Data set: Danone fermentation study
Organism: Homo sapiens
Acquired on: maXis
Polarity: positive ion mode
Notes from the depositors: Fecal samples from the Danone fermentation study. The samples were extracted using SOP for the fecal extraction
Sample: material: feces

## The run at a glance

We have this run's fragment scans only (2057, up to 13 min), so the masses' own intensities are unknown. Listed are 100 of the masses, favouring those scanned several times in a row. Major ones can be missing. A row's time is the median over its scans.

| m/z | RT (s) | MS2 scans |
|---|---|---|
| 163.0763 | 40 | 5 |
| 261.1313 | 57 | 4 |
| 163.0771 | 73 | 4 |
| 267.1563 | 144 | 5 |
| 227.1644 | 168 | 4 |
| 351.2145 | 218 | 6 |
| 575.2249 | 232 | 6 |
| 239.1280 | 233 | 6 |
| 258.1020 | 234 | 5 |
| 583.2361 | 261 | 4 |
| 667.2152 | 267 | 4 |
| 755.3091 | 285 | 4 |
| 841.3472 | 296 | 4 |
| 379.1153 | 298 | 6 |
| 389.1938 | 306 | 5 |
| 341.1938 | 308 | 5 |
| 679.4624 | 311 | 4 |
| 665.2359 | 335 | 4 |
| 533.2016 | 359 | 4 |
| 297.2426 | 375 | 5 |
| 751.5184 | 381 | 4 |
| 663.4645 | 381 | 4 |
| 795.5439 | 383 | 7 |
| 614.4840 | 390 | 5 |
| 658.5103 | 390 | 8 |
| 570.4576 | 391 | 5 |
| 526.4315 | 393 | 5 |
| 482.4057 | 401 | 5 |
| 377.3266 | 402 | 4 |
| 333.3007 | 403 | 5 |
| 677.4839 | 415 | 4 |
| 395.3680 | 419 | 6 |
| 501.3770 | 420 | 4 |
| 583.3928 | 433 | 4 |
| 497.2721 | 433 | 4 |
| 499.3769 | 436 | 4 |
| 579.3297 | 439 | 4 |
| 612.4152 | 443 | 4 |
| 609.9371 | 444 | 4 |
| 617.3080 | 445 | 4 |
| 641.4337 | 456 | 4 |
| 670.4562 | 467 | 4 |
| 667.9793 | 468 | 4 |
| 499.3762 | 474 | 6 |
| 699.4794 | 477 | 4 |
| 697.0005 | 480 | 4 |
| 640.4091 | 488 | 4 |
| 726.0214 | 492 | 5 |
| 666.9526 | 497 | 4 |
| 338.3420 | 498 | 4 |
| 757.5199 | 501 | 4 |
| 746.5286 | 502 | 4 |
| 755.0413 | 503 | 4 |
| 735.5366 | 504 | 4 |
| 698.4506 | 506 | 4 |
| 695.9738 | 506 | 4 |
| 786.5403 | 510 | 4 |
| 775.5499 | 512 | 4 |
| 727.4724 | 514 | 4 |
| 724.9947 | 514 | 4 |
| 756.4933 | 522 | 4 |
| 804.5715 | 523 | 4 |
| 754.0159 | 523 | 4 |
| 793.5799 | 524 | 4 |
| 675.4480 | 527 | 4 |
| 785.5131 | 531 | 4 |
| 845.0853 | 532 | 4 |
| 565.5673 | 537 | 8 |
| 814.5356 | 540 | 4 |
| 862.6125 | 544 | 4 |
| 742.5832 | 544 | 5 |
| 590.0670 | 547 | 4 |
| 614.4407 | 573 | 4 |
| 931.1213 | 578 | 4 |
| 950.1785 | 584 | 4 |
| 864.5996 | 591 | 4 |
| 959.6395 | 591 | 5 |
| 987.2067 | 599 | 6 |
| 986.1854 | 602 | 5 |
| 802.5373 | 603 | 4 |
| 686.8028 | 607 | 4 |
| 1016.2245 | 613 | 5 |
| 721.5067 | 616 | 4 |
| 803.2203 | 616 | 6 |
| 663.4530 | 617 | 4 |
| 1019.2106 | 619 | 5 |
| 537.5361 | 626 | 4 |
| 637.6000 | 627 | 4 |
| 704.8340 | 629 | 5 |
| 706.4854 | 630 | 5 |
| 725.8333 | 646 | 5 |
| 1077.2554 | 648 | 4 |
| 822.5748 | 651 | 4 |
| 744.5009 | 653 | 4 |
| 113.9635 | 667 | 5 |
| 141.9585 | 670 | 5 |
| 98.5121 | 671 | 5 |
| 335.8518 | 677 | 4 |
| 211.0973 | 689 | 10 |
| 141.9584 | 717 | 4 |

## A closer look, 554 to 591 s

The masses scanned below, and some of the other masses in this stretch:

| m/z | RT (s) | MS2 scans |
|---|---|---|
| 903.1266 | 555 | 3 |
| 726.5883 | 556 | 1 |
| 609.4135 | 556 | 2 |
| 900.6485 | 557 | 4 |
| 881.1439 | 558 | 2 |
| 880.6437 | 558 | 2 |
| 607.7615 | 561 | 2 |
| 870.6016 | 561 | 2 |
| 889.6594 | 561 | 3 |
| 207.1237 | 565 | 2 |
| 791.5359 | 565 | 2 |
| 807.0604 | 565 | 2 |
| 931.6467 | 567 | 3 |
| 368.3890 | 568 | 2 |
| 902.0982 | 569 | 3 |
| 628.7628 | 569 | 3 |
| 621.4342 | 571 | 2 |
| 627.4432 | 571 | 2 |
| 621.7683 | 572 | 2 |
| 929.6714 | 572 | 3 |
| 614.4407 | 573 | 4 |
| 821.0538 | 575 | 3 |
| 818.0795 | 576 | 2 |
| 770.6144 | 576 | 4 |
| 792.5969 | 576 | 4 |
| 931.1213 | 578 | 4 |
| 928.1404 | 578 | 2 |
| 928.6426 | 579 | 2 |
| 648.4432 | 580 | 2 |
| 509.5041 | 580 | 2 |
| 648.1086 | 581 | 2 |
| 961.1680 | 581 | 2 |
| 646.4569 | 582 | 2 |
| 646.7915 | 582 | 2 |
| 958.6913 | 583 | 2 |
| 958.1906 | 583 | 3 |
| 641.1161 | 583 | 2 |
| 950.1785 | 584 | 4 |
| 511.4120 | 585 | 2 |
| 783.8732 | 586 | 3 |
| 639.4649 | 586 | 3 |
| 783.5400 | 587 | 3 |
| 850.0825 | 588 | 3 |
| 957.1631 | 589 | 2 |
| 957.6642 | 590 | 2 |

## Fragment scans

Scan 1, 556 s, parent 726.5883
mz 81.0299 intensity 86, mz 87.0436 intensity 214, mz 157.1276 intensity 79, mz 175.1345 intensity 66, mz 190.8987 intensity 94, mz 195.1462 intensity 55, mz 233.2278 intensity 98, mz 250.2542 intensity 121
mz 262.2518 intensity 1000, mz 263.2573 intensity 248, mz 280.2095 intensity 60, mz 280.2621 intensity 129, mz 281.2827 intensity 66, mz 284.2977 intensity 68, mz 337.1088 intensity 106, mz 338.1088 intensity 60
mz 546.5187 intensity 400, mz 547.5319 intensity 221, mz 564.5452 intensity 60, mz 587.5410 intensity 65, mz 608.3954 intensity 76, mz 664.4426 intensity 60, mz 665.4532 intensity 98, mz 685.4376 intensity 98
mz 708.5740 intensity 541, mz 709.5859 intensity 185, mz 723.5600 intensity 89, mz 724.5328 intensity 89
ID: C42H80NO8+; most likely C42H79NO8 as [M+H]+. No structure assigned. Class: Sphingolipids.
Annotated peaks:
87.0436 C4H7O2+
262.2518 C18H32N+
280.2621 C18H34NO+
281.2827 C19H37O+
587.5410 C39H71O3+ (C3H9NO5 lost)
708.5740 C42H78NO7+ (H2O lost)
709.5859 C42H79NO7+•

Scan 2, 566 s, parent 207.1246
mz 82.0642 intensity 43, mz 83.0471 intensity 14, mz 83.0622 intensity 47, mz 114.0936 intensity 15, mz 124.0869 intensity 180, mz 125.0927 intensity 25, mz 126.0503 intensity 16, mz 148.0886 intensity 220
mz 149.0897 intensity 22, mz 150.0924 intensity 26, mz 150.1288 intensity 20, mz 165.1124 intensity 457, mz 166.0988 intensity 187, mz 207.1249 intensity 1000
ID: Ion formula C10H15N4O+; adduct and structure open.
Annotated peaks:
82.0642 C5H8N+ (C5H7N3O lost)
124.0869 C6H10N3+ (C4H5NO lost)
165.1124 C8H13N4+ (C2H2O lost)
207.1249 C10H15N4O+ (precursor)

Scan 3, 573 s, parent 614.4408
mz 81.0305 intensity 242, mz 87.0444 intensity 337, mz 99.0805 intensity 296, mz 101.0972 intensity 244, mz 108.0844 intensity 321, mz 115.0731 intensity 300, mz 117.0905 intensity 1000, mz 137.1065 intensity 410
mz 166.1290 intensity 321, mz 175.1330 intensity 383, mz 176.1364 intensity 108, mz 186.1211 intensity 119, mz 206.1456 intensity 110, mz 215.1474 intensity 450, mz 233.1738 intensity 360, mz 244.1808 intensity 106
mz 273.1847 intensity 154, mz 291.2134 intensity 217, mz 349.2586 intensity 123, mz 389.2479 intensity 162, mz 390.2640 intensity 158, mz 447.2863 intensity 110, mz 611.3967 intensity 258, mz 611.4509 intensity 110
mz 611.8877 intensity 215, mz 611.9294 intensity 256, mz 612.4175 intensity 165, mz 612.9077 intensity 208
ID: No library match. No formula scored well. Fragments with one fitting formula: 137.1065 C8H13N2+, 99.0805 C6H11O+, 87.0444 C4H7O2+.

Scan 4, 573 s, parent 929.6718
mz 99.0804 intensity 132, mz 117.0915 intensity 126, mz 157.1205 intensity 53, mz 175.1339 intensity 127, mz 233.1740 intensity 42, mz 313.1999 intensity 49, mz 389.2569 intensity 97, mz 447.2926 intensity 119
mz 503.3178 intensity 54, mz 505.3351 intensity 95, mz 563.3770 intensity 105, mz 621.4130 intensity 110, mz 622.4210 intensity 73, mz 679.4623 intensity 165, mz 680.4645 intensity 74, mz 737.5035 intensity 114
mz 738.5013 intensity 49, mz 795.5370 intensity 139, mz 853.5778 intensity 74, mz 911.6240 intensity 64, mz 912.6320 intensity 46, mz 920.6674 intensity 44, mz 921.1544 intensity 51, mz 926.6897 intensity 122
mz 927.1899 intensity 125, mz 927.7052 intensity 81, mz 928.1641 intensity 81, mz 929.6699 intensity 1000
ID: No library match. No formula scored well. Fragments with one fitting formula: 117.0915 C6H13O2+, 99.0804 C6H11O+.

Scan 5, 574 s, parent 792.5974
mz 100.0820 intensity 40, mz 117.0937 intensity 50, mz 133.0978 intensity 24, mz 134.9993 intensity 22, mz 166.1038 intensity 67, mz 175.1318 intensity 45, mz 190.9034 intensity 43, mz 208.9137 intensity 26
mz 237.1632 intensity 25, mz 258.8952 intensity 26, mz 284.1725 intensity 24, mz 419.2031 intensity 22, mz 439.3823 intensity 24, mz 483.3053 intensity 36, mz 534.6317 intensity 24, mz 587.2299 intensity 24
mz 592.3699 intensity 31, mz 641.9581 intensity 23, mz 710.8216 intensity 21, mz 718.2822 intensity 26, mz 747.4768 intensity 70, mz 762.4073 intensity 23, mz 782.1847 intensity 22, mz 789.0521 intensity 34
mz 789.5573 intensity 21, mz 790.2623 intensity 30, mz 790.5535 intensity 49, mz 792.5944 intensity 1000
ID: Ion formula C44H83NNaO9+; adduct and structure open. Another ion of the same compound would help confirm this.

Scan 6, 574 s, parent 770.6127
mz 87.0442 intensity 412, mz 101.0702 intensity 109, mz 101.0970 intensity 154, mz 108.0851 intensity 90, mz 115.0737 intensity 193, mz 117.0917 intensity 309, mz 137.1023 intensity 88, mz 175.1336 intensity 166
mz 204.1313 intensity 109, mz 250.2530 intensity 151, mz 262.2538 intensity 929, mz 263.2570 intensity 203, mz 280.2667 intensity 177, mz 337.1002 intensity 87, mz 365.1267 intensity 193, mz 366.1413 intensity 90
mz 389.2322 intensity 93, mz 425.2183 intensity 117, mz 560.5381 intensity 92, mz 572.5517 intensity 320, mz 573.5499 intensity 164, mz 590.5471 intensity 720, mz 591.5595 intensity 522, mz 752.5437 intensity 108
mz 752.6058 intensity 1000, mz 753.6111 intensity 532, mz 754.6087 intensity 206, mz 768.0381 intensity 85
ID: C44H84NO9+; most likely C44H83NO9 as [M+H]+. No structure assigned.
Annotated peaks:
87.0442 C4H7O2+
117.0917 C6H13O2+
175.1336 C9H19O3+
250.2530 C17H32N+
262.2538 C18H32N+
389.2322 C23H33O5+
560.5381 C37H70NO2+
572.5517 C39H72O2+•
573.5499 C38H71NO2+•
590.5471 C38H72NO3+ (C6H12O6 lost)
752.6058 C44H82NO8+ (H2O lost)
753.6111 C44H83NO8+•

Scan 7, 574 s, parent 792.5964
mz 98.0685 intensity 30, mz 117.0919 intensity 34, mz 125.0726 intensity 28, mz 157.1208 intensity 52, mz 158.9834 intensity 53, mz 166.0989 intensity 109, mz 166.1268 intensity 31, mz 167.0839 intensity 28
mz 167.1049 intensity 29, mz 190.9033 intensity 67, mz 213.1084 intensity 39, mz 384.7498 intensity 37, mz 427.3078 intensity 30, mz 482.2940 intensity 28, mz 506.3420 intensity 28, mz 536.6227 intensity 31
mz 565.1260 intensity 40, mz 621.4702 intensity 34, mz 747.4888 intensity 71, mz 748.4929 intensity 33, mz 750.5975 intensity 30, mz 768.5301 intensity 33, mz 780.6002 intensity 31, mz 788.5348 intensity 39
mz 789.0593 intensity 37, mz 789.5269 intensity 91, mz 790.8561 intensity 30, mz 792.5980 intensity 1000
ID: Comes out with scan 6, and together they fit one molecule, C44H83NO9, as [M+H]+ there and [M+Na]+ here. The ion is then C44H83NNaO9+.

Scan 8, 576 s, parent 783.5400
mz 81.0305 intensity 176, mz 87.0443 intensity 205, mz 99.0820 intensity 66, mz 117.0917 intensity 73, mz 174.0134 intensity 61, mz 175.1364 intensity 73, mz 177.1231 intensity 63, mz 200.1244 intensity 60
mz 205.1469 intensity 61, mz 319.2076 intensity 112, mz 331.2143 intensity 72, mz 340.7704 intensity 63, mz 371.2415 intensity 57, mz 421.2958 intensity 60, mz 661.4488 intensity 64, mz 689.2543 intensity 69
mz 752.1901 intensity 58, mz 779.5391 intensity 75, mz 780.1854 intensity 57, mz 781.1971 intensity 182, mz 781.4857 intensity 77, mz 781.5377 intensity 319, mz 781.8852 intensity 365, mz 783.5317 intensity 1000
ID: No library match. No formula scored well. Fragments with one fitting formula: 117.0917 C6H13O2+, 87.0443 C4H7O2+.

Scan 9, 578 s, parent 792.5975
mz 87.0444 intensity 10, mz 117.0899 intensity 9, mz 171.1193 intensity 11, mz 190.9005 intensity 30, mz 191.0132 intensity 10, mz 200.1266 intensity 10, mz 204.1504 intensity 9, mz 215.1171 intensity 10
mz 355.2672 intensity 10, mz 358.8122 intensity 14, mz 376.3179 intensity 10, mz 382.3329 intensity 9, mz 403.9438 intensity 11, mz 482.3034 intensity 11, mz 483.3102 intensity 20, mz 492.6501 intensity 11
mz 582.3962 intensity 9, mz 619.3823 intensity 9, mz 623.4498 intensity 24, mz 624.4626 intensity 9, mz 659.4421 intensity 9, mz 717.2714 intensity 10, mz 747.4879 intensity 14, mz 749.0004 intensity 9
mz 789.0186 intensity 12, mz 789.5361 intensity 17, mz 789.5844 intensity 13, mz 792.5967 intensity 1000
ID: Comes out with scan 6, and together they fit one molecule, C44H83NO9, as [M+H]+ there and [M+Na]+ here. That would make the ion C44H83NNaO9+.

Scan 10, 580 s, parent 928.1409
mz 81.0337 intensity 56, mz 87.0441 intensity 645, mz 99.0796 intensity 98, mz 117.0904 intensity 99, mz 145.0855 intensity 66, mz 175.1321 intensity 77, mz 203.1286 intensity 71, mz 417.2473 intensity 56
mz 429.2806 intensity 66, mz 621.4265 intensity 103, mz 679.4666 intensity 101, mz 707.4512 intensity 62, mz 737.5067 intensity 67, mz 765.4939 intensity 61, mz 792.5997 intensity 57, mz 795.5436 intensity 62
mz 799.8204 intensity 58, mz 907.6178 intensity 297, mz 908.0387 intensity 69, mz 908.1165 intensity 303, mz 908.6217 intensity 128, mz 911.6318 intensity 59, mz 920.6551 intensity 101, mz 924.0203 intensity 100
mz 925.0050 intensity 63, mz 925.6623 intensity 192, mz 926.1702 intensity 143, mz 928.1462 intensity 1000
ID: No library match. No formula scored well. Fragments with one fitting formula: 87.0441 C4H7O2+, 81.0337 C5H5O+.

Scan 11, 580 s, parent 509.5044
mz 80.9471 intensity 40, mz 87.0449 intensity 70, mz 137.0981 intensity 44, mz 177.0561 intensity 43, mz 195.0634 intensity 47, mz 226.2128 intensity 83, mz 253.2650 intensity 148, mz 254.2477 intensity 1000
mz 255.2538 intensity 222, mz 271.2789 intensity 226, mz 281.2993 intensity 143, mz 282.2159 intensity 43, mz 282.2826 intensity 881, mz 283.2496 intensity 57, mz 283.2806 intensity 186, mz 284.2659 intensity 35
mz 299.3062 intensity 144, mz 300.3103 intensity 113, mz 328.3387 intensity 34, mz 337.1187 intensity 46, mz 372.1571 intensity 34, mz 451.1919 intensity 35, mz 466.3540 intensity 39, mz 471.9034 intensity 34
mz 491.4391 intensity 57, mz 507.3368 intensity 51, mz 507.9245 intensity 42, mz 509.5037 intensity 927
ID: Ion formula C32H65N2O2+; adduct and structure open. This scan alone may not settle the call.

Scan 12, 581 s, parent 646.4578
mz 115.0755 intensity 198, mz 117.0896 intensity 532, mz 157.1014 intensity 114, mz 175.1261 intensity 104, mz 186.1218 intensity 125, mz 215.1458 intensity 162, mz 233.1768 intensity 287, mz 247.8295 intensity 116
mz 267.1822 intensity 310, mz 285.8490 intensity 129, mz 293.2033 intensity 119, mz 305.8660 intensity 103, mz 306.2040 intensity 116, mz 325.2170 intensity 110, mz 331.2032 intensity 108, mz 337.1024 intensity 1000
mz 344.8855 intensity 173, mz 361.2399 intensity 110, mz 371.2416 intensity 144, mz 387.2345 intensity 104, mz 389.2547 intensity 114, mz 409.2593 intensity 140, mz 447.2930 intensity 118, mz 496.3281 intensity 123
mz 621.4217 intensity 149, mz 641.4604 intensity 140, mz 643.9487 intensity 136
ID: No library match. No formula scored well. Fragments with one fitting formula: 157.1014 C12H13+, 115.0755 C6H11O2+.

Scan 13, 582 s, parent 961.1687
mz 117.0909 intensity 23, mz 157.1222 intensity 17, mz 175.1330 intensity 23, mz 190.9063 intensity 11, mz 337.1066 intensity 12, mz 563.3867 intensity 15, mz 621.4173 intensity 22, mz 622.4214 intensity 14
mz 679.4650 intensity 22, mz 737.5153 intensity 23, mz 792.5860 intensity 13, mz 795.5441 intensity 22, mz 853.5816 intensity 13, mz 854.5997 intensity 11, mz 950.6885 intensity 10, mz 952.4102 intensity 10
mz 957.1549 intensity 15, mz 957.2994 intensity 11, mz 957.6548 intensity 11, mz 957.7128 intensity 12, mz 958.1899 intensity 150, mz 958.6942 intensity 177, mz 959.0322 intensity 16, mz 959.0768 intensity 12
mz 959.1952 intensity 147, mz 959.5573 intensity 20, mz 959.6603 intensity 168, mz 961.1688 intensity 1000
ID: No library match. No formula scored well. Fragments with one fitting formula: 157.1222 C9H17O2+, 117.0909 C6H13O2+.

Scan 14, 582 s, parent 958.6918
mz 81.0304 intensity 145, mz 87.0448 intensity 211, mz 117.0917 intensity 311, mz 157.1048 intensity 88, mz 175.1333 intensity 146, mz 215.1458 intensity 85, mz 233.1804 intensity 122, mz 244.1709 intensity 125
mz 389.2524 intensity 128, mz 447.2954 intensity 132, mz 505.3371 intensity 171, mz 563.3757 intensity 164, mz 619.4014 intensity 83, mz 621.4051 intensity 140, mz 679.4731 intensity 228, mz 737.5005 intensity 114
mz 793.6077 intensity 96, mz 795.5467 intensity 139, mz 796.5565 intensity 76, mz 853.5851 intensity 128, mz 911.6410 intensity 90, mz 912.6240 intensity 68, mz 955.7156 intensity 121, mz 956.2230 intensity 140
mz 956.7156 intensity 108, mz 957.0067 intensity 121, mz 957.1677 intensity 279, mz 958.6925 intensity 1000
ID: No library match. No formula scored well. Fragments with one fitting formula: 117.0917 C6H13O2+, 87.0448 C4H7O2+.

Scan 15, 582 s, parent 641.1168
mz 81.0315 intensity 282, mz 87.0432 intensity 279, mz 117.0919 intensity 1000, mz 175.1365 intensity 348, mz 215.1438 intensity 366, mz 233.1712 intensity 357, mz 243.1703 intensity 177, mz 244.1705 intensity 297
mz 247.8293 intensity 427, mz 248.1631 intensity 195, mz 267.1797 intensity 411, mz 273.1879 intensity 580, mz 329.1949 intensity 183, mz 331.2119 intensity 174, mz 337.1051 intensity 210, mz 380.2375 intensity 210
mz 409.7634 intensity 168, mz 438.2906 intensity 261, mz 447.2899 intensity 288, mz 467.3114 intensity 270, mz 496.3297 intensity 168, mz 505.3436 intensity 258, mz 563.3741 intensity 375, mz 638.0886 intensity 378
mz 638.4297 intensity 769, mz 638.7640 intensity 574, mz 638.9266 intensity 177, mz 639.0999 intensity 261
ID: Best ion formula, uncertain: C30H25O16+. This scan alone may not settle the call. Much of the strong signal is not assigned to this ion.

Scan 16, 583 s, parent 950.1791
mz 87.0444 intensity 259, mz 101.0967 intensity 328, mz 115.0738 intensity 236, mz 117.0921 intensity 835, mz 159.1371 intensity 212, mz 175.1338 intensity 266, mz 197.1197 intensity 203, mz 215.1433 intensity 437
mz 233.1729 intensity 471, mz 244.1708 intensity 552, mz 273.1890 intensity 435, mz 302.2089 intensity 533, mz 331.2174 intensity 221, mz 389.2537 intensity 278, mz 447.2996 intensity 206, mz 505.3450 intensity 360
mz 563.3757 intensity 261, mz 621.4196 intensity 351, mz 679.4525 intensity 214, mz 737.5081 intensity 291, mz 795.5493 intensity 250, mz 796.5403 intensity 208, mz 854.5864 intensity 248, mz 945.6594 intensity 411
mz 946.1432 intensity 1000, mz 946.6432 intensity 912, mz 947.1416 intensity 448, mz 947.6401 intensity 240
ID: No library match. No formula scored well. Fragments with one fitting formula: 101.0967 C6H13O+, 87.0444 C4H7O2+.

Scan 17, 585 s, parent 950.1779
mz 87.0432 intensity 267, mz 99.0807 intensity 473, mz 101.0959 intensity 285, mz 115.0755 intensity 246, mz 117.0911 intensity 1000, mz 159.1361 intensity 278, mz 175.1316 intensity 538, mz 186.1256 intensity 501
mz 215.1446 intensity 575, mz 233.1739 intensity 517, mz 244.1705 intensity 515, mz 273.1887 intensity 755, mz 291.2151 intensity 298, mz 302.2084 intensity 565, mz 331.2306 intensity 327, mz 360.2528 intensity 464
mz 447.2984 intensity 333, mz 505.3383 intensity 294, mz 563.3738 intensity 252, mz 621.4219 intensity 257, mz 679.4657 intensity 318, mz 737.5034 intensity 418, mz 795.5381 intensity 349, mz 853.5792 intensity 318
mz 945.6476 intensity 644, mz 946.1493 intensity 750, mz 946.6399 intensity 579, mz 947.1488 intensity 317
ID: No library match. No formula scored well. Fragments with one fitting formula: 117.0911 C6H13O2+, 115.0755 C6H11O2+, 99.0807 C6H11O+, 87.0432 C4H7O2+.

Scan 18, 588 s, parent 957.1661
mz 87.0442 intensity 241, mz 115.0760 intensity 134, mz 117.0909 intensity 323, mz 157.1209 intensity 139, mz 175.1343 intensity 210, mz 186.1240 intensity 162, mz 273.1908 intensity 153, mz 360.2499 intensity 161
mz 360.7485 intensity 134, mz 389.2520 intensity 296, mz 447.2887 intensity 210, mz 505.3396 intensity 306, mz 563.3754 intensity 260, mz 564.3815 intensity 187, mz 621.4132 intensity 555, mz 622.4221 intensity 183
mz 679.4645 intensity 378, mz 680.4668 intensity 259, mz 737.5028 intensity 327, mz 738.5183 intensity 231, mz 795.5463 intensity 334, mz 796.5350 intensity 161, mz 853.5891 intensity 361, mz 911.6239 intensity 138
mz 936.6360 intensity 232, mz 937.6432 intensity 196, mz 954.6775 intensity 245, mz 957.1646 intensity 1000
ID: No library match. No formula scored well. Fragments with one fitting formula: 115.0760 C6H11O2+, 87.0442 C4H7O2+.

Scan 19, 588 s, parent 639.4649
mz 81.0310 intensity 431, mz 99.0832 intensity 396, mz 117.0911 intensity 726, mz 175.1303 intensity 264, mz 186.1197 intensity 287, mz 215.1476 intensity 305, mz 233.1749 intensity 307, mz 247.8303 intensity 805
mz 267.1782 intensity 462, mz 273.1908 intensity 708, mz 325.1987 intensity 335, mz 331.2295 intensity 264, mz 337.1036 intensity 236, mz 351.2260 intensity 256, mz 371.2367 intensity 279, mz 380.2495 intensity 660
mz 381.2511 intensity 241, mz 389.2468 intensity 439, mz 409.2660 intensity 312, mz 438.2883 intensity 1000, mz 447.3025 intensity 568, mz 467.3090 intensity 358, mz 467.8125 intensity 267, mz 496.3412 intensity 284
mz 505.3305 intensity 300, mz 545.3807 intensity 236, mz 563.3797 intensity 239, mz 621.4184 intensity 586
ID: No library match. No formula scored well. Fragments with one fitting formula: 117.0911 C6H13O2+.

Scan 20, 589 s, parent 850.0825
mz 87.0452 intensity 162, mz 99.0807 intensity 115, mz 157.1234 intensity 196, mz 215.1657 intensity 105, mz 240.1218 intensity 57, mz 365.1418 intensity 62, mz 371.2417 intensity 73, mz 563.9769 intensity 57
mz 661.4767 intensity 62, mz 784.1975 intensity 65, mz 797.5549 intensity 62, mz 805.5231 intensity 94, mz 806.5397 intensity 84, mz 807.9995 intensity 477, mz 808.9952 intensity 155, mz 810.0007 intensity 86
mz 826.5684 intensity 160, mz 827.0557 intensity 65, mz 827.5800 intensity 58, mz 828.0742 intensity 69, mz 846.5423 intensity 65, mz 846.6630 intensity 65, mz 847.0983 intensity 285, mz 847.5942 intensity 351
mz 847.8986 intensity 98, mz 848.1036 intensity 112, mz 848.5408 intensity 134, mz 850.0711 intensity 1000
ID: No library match. No formula scored well. Fragments with one fitting formula: 99.0807 C6H11O+.

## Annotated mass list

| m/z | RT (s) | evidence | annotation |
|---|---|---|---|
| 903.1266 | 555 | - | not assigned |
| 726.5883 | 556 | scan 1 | probably C42H79NO8 [M+H]+ |
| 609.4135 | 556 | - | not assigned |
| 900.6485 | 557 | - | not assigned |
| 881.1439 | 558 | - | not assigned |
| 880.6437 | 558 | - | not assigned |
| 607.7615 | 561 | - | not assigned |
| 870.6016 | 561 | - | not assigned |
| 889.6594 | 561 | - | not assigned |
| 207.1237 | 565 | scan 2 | C10H15N4O+ |
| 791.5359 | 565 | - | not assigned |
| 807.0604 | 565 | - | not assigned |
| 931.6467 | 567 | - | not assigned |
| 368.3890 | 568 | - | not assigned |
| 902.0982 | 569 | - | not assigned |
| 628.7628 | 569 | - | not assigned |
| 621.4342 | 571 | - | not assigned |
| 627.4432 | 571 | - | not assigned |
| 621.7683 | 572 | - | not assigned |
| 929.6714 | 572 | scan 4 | not assigned |
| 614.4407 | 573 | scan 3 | not assigned |
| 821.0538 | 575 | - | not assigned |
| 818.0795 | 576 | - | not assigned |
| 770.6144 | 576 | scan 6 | probably C44H83NO9 [M+H]+ |
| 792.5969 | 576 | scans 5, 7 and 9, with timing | probably [M+Na]+ of the molecule that gives 770.6144 (C44H83NO9) |
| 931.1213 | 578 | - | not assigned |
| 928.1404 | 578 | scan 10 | not assigned |
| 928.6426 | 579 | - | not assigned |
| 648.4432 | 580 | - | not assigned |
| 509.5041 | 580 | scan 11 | probably C32H65N2O2+ |
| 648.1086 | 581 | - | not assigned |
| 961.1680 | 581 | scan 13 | not assigned |
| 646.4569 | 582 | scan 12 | not assigned |
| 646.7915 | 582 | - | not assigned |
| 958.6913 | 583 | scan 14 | not assigned |
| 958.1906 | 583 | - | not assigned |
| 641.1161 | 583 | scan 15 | tentatively C30H25O16+ (the spectrum may be mixed) |
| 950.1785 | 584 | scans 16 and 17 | not assigned |
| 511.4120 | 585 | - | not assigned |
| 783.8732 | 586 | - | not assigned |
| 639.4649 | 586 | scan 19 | not assigned |
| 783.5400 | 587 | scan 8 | not assigned |
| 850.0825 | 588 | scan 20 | not assigned |
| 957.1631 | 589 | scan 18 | not assigned |
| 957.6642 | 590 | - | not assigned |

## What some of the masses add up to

- At 576 s, 2 masses probably come from one molecule, C44H83NO9: 770.6144 [M+H]+ and 792.5969 [M+Na]+.